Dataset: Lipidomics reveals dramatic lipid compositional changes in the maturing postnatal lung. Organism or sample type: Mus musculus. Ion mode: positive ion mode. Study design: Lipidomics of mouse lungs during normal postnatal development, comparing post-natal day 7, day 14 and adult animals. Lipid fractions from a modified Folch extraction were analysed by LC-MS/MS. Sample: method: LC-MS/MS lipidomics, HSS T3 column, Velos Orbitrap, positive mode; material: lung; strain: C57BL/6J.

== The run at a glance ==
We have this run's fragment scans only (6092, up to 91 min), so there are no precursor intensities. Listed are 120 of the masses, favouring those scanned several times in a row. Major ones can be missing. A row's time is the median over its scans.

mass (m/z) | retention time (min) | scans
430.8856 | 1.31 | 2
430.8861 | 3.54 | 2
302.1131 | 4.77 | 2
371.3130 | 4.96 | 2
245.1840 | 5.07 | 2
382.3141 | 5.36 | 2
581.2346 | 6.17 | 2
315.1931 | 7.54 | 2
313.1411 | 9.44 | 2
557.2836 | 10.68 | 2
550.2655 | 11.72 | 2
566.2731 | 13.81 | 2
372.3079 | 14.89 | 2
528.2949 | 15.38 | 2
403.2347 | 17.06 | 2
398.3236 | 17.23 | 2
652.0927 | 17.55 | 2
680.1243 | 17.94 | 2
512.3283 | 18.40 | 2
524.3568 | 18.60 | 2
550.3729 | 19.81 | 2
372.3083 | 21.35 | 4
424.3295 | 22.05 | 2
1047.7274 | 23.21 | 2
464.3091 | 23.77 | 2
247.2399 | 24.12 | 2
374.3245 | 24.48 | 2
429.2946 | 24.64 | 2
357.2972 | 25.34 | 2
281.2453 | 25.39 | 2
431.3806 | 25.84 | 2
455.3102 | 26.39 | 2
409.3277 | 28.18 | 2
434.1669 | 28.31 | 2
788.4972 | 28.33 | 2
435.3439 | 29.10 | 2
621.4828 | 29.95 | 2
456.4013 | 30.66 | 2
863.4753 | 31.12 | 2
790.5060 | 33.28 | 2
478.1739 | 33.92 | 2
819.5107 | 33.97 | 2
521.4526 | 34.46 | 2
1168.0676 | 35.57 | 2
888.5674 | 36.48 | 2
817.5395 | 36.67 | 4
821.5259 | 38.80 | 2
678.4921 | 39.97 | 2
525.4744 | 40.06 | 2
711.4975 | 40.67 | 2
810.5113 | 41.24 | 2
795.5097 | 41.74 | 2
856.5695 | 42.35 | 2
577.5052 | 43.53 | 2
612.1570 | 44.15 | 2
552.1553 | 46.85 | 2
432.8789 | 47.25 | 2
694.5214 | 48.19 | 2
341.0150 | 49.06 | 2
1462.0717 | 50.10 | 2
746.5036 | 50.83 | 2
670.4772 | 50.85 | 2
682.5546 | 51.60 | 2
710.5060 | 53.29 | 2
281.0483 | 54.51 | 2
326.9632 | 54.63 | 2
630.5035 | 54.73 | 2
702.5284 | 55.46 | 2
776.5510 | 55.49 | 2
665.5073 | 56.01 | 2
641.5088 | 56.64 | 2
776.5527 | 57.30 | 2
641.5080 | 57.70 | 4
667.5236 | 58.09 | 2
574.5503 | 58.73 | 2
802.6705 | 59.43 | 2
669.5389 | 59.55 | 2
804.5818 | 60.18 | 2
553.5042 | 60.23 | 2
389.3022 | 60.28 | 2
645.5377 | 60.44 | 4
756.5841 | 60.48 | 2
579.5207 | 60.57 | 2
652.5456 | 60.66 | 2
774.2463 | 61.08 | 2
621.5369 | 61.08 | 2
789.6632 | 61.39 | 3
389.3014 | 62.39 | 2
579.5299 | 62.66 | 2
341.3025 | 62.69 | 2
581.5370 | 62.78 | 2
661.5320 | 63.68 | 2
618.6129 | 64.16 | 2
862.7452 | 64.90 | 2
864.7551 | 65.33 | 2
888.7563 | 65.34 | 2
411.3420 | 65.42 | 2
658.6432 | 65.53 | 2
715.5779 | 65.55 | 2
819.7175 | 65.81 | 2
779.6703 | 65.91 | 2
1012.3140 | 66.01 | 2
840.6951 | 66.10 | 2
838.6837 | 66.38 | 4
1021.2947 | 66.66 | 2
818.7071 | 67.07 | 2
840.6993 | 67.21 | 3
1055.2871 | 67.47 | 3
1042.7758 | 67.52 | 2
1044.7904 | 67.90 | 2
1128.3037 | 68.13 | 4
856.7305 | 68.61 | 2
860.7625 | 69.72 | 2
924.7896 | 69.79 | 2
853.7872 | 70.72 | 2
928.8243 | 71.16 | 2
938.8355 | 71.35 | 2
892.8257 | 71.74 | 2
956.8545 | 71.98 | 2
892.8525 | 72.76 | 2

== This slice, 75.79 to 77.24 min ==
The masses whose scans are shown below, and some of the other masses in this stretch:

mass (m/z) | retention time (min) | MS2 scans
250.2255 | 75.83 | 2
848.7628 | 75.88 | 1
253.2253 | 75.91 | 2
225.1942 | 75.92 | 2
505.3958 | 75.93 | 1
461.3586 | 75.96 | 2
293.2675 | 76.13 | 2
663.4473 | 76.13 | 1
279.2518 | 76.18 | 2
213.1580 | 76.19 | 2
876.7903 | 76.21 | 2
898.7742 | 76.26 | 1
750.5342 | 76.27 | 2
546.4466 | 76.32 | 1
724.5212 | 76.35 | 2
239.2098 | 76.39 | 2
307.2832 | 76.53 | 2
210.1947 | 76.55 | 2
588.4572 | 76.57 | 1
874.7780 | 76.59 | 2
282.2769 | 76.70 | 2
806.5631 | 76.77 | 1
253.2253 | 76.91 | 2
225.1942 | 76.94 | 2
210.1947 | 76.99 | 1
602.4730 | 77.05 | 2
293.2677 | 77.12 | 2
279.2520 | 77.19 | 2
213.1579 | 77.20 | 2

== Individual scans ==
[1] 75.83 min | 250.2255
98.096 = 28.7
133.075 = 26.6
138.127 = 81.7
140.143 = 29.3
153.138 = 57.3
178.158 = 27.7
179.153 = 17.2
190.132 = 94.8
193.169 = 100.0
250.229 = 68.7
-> Small ions: 153.138 C9H17N2+, 140.143 C9H18N+, 138.127 C9H16N+, 98.096 C6H12N+. No confident formula. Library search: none.

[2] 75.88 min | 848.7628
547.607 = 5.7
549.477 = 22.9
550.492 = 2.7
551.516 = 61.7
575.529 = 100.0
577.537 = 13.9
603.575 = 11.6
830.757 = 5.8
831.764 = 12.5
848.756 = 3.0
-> Best ion formula, uncertain: C53H102NO6+. This scan alone may not settle the call.

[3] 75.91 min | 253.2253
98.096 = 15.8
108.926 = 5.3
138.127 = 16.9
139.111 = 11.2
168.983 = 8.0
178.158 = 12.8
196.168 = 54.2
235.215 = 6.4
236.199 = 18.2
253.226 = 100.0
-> Ion formula C15H29N2O+; adduct and structure open.
Annotated peaks: 253.226 precursor | 236.199 C15H26NO+ (NH3 lost) | 235.215 C15H27N2+ (H2O lost) | 196.168 C12H22NO+ (C3H7N lost) | 178.158 C12H20N+ (C3H9NO lost) | 139.111 C9H15O+ | 138.127 C9H16N+ | 98.096 C6H12N+

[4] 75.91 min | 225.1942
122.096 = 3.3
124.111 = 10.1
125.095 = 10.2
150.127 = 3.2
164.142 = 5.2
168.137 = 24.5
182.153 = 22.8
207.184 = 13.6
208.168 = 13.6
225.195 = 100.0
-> Likely formula C13H24N2O ([M+H]+, ion C13H25N2O+).
Annotated peaks: 225.195 precursor | 208.168 C13H22NO+ (NH3 lost) | 207.184 C13H23N2+ (H2O lost) | 182.153 C11H20NO+ (C2H5N lost) | 168.137 C10H18NO+ (C3H7N lost) | 164.142 C11H18N+ (C2H7NO lost) | 150.127 C10H16N+ (C3H9NO lost) | 125.095 C8H13O+ | 124.111 C8H14N+ | 122.096 C8H12N+

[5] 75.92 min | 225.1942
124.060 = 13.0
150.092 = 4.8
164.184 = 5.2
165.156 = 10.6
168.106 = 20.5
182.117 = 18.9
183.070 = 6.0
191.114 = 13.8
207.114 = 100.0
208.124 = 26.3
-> Best ion formula, uncertain: C13H25N2O+. Some main peaks are unassigned, so the spectrum may be mixed.

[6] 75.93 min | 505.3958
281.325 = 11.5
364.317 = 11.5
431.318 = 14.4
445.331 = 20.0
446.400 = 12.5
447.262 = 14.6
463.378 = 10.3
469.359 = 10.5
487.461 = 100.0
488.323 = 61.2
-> Best ion formula, uncertain: C30H53N2O4+. This scan alone may not settle the call. Some main peaks are unassigned, so the spectrum may be mixed.

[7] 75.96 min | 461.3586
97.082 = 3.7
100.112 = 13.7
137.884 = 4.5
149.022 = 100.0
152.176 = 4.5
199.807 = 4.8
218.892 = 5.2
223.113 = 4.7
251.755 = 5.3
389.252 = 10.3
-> Likely formula C29H48O4 ([M+H]+, ion C29H49O4+). Likely class: Benzene and substituted derivatives. This scan alone may not settle the call.
Ranked candidates for C29H48O4 [M+H]+: 0.15 1-O-decyl 2-O-undecyl benzene-1,2-dicarboxylate, CCCCCCCCCCCOC(=O)c1ccccc1C(=O)OCCCCCCCCCC | 0.05 2-henicosoxycarbonylbenzoic acid, CCCCCCCCCCCCCCCCCCCCCOC(=O)c1ccccc1C(=O)O | 0.80 something else
Annotated peaks: 149.022 C8H5O3+

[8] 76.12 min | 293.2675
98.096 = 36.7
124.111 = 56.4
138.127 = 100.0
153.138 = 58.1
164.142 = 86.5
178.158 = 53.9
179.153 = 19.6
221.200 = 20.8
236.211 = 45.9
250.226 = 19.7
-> Likely formula C17H32N4 ([M+H]+, ion C17H33N4+).
Annotated peaks: 250.226 C15H28N3+ (C2H5N lost) | 236.211 C14H26N3+ (C3H7N lost) | 221.200 C14H25N2+ (C3H8N2 lost) | 179.153 C11H19N2+ | 178.158 C12H20N+ | 164.142 C11H18N+ | 153.138 C9H17N2+ | 138.127 C9H16N+ | 124.111 C8H14N+ | 98.096 C6H12N+

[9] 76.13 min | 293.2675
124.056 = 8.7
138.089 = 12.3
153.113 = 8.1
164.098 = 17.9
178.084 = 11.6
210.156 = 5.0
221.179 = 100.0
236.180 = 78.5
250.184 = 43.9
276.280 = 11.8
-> Ion formula C17H33N4+; adduct and structure open. This scan alone may not settle the call. Some main peaks are unassigned, so the spectrum may be mixed.

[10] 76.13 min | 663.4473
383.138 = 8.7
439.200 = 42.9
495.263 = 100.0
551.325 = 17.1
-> C42H63O4P, seen as [M+H]+. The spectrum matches Tris(2,4-di-tert-butylphenyl)phosphate, CC(C)(C)c1cc(C(C)(C)C)ccc1OP(=O)(Oc1ccc(C(C)(C)C)cc1C(C)(C)C)Oc1ccc(C(C)(C)C)cc1C(C)(C)C (MSI level 2). Stereochemistry is not determined.
Annotated peaks: 551.325 C34H48O4P+ | 495.263 C30H40O4P+ | 439.200 C26H32O4P+ | 383.138 C22H24O4P+

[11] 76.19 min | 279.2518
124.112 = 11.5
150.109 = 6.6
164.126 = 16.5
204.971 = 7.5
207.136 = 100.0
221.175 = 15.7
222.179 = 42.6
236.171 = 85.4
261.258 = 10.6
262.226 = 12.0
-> Best ion formula, uncertain: C16H31N4+. This scan alone may not settle the call. Some main peaks are unassigned, so the spectrum may be mixed.

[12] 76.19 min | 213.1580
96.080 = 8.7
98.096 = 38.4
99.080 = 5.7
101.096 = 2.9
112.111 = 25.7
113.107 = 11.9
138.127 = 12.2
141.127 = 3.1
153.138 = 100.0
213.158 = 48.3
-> Ion formula C11H21N2O2+; adduct and structure open.
Annotated peaks: 213.158 precursor | 153.138 C9H17N2+ (C2H4O2 lost) | 138.127 C9H16N+ (C2H5NO2 lost) | 113.107 C6H13N2+ | 112.111 C7H14N+ | 99.080 C6H11O+ | 98.096 C6H12N+ | 96.080 C6H10N+

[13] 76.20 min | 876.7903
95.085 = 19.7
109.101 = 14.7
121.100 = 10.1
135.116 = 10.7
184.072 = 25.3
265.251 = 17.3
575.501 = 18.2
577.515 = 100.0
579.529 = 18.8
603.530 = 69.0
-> triacylglycerol; TG 52:2; C55H102O6; [M+NH4]+. Sum composition; the individual chains are not resolved.
Annotated peaks: 603.530 C39H71O4+ | 579.529 C37H71O4+ | 577.515 C37H69O4+ | 575.501 C37H67O4+ | 265.251 C18H33O+ | 135.116 C10H15+ | 121.100 C9H13+ | 109.101 C8H13+ | 95.085 C7H11+

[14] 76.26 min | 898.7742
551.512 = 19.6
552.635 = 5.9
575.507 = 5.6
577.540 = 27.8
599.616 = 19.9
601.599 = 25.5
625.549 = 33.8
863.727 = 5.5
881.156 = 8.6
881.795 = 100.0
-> Best ion formula, uncertain: C55H105NNaO6+. This ion alone may not settle the call.

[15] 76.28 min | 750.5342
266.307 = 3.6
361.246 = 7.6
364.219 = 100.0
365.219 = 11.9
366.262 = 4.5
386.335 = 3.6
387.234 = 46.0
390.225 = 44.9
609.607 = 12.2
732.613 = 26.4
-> Ion formula C43H77NO7P+; adduct and structure open. This scan alone may not settle the call.

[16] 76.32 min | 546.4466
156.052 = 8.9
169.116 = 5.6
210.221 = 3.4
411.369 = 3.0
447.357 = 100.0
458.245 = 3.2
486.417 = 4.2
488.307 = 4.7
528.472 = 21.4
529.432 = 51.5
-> Best ion formula, uncertain: C34H60NO4+. Some main peaks are unassigned, so the spectrum may be mixed.

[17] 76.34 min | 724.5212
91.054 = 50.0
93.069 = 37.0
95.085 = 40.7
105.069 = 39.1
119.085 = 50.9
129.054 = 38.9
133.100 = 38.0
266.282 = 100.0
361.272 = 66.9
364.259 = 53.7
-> Ion formula C41H75NO7P+; adduct and structure open.
Annotated peaks: 364.259 C18H39NO4P+ | 361.272 C23H37O3+ | 266.282 C18H36N+ | 133.100 C10H13+ | 129.054 C6H9O3+ | 119.085 C9H11+ | 105.069 C8H9+ | 95.085 C7H11+ | 93.069 C7H9+ | 91.054 C7H7+

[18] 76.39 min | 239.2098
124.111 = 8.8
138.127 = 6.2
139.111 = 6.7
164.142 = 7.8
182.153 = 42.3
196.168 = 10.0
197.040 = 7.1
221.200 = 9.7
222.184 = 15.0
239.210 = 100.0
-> Likely formula C14H26N2O ([M+H]+, ion C14H27N2O+).
Annotated peaks: 239.210 precursor | 222.184 C14H24NO+ (NH3 lost) | 221.200 C14H25N2+ (H2O lost) | 196.168 C12H22NO+ (C2H5N lost) | 182.153 C11H20NO+ (C3H7N lost) | 164.142 C11H18N+ (C3H9NO lost) | 139.111 C9H15O+ | 138.127 C9H16N+ | 124.111 C8H14N+

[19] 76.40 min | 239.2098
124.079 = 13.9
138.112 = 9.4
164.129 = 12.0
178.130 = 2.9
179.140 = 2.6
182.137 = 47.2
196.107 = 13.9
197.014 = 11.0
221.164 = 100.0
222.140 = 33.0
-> Ion formula C14H27N2O+; adduct and structure open. This scan alone may not settle the call. Some main peaks are unassigned, so the spectrum may be mixed.

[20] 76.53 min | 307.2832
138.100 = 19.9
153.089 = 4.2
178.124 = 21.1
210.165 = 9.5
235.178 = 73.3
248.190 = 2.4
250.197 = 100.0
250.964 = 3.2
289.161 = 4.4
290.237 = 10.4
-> Ion formula C18H35N4+; adduct and structure open. This scan alone may not settle the call. Some main peaks are unassigned, so the spectrum may be mixed.

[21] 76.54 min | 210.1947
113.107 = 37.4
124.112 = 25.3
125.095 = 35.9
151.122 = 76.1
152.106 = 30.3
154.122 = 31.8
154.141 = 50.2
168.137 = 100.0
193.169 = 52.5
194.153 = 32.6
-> Ion formula C12H24N3+; adduct and structure open. This scan alone may not settle the call. Some main peaks are unassigned, so the spectrum may be mixed.

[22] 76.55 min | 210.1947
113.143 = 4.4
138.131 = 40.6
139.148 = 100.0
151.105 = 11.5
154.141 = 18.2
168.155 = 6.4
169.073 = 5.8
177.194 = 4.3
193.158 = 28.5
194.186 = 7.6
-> Likely formula C12H23N3 ([M+H]+, ion C12H24N3+). This scan alone may not settle the call.
Annotated peaks: 139.148 C10H19+ (C2H5N3 lost)

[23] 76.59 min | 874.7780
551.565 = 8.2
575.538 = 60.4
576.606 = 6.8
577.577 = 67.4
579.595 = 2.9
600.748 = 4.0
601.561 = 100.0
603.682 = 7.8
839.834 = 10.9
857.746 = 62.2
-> Ion formula C55H104NO6+; adduct and structure open.
Annotated peaks: 576.606 C39H78NO+ | 575.538 C38H71O3+

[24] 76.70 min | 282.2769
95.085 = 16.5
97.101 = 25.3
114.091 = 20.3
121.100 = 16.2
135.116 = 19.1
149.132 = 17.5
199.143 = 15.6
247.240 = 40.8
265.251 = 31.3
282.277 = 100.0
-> Tentative: FA 18:1 amide (C18H35NO, [M+H]+).
Annotated peaks: 282.277 precursor | 265.251 C18H33O+ (NH3 lost) | 247.240 C18H31+ (H2O + NH3 lost) | 149.132 C11H17+ | 135.116 C10H15+ | 121.100 C9H13+ | 114.091 C6H12NO+ | 97.101 C7H13+ | 95.085 C7H11+

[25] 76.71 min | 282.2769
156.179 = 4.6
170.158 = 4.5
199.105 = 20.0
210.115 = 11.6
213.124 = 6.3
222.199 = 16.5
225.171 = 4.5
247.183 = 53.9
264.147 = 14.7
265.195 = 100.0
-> Best ion formula, uncertain: C18H36NO+. Some main peaks are unassigned, so the spectrum may be mixed.

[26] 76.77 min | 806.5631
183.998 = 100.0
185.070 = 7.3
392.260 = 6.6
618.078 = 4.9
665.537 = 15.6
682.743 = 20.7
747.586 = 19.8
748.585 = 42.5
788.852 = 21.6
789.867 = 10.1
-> Best ion formula, uncertain: C46H81NO8P+. Some main peaks are unassigned, so the spectrum may be mixed.

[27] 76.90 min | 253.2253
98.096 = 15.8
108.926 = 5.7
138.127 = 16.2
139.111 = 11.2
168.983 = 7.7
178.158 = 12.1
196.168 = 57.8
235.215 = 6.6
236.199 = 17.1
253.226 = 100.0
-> Ion formula C15H29N2O+; adduct and structure open.
Annotated peaks: 253.226 precursor | 236.199 C15H26NO+ (NH3 lost) | 235.215 C15H27N2+ (H2O lost) | 196.168 C12H22NO+ (C3H7N lost) | 178.158 C12H20N+ (C3H9NO lost) | 139.111 C9H15O+ | 138.127 C9H16N+ | 98.096 C6H12N+

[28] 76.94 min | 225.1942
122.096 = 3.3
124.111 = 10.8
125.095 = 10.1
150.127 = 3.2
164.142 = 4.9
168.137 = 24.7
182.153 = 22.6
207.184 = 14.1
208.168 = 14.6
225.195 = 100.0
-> Likely formula C13H24N2O ([M+H]+, ion C13H25N2O+).
Annotated peaks: 225.195 precursor | 208.168 C13H22NO+ (NH3 lost) | 207.184 C13H23N2+ (H2O lost) | 182.153 C11H20NO+ (C2H5N lost) | 168.137 C10H18NO+ (C3H7N lost) | 164.142 C11H18N+ (C2H7NO lost) | 150.127 C10H16N+ (C3H9NO lost) | 125.095 C8H13O+ | 124.111 C8H14N+ | 122.096 C8H12N+

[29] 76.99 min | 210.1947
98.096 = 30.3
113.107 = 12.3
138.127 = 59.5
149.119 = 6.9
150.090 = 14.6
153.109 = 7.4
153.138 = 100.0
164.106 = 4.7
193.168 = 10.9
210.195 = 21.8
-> Likely formula C12H23N3 ([M+H]+, ion C12H24N3+).
Annotated peaks: 210.195 precursor | 193.168 C12H21N2+ (NH3 lost) | 153.138 C9H17N2+ (C3H7N lost) | 138.127 C9H16N+ (C3H8N2 lost) | 113.107 C6H13N2+ (C6H11N lost) | 98.096 C6H12N+

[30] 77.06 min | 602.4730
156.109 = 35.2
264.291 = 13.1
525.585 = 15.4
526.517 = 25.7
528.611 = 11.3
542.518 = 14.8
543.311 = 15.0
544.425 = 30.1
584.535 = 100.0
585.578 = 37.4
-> Best ion formula, uncertain: C37H64NO5+. This scan alone may not settle the call. Some main peaks are unassigned, so the spectrum may be mixed.

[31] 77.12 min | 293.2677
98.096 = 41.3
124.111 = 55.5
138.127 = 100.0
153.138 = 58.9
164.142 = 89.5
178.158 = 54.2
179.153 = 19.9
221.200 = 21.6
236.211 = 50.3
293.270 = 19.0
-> Likely formula C17H32N4 ([M+H]+, ion C17H33N4+).
Annotated peaks: 293.270 precursor | 236.211 C14H26N3+ (C3H7N lost) | 221.200 C14H25N2+ (C3H8N2 lost) | 179.153 C11H19N2+ | 178.158 C12H20N+ | 164.142 C11H18N+ | 153.138 C9H17N2+ | 138.127 C9H16N+ | 124.111 C8H14N+ | 98.096 C6H12N+

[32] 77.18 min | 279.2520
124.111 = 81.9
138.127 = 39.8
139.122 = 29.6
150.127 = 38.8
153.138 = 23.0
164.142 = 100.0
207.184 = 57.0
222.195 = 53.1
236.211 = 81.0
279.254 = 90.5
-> Likely formula C16H30N4 ([M+H]+, ion C16H31N4+).
Annotated peaks: 279.254 precursor | 236.211 C14H26N3+ (C2H5N lost) | 222.195 C13H24N3+ (C3H7N lost) | 207.184 C13H23N2+ (C3H8N2 lost) | 164.142 C11H18N+ | 153.138 C9H17N2+ | 150.127 C10H16N+ | 139.122 C8H15N2+ | 138.127 C9H16N+ | 124.111 C8H14N+

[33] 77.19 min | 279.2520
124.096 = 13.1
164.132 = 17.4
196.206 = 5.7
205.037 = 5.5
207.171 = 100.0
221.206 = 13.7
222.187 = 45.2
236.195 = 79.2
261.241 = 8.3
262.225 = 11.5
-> Best ion formula, uncertain: C16H31N4+. This scan alone may not settle the call. Some main peaks are unassigned, so the spectrum may be mixed.

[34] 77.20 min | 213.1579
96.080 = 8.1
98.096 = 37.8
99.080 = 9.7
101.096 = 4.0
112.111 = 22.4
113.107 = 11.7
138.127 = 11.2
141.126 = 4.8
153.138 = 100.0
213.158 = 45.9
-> Ion formula C11H21N2O2+; adduct and structure open.
Annotated peaks: 213.158 precursor | 153.138 C9H17N2+ (C2H4O2 lost) | 141.126 C9H17O+ (C2H4N2O lost) | 138.127 C9H16N+ (C2H5NO2 lost) | 113.107 C6H13N2+ | 112.111 C7H14N+ | 99.080 C6H11O+ | 98.096 C6H12N+ | 96.080 C6H10N+

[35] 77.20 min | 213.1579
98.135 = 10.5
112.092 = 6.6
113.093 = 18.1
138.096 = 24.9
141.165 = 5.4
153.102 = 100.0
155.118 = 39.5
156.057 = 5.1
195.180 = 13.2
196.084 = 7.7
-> Best ion formula, uncertain: C11H21N2O2+.

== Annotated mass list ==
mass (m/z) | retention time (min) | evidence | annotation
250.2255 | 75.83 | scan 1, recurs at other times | unknown (perhaps background, or a peak's tail)
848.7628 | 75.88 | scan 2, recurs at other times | tentatively C53H102NO6+ (perhaps background, or a peak's tail)
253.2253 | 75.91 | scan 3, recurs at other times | C15H29N2O+ (perhaps background, or a peak's tail)
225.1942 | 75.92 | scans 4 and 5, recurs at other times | probably C13H24N2O [M+H]+ (perhaps background, or a peak's tail)
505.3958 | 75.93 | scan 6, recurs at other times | tentatively C30H53N2O4+ (the spectrum may be mixed) (perhaps background, or a peak's tail)
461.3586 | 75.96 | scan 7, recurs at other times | probably C29H48O4 [M+H]+ (perhaps background, or a peak's tail)
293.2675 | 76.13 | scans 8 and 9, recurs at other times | probably C17H32N4 [M+H]+ (perhaps background, or a peak's tail)
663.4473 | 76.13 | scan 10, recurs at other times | putatively Tris(2,4-di-tert-butylphenyl)phosphate, C42H63O4P [M+H]+, usually a lab contaminant (perhaps background, or a peak's tail)
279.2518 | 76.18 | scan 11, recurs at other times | tentatively C16H31N4+ (the spectrum may be mixed) (perhaps background, or a peak's tail)
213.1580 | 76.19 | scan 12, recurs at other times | C11H21N2O2+ (perhaps background, or a peak's tail)
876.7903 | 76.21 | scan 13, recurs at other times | TG 52:2, C55H102O6 [M+NH4]+ (perhaps background, or a peak's tail)
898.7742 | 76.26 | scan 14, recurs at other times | tentatively C55H105NNaO6+ (perhaps background, or a peak's tail)
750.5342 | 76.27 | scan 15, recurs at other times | probably C43H77NO7P+ (perhaps background, or a peak's tail)
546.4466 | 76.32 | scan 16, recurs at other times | tentatively C34H60NO4+ (the spectrum may be mixed) (perhaps background, or a peak's tail)
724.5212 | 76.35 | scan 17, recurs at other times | C41H75NO7P+ (perhaps background, or a peak's tail)
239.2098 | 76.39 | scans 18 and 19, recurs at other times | probably C14H26N2O [M+H]+ (perhaps background, or a peak's tail)
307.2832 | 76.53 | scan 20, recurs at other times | probably C18H35N4+ (the spectrum may be mixed) (perhaps background, or a peak's tail)
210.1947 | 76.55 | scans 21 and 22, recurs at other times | probably C12H23N3 [M+H]+ (perhaps background, or a peak's tail)
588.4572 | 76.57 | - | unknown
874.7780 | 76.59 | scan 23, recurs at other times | C55H104NO6+ (perhaps background, or a peak's tail)
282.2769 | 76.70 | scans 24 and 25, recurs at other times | tentatively FA 18:1 amide or an isomer, C18H35NO [M+H]+, usually a lab contaminant (perhaps background, or a peak's tail)
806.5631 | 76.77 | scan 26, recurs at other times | tentatively C46H81NO8P+ (the spectrum may be mixed) (perhaps background, or a peak's tail)
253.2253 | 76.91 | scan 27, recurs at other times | C15H29N2O+ (perhaps background, or a peak's tail)
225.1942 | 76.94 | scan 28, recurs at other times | probably C13H24N2O [M+H]+ (perhaps background, or a peak's tail)
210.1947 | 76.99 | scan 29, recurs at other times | probably C12H23N3 [M+H]+ (perhaps background, or a peak's tail)
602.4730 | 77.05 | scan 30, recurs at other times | tentatively C37H64NO5+ (the spectrum may be mixed) (perhaps background, or a peak's tail)
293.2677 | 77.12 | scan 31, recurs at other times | probably C17H32N4 [M+H]+ (perhaps background, or a peak's tail)
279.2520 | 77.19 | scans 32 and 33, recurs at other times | probably C16H30N4 [M+H]+ (perhaps background, or a peak's tail)
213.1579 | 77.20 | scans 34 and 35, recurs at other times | C11H21N2O2+ (perhaps background, or a peak's tail)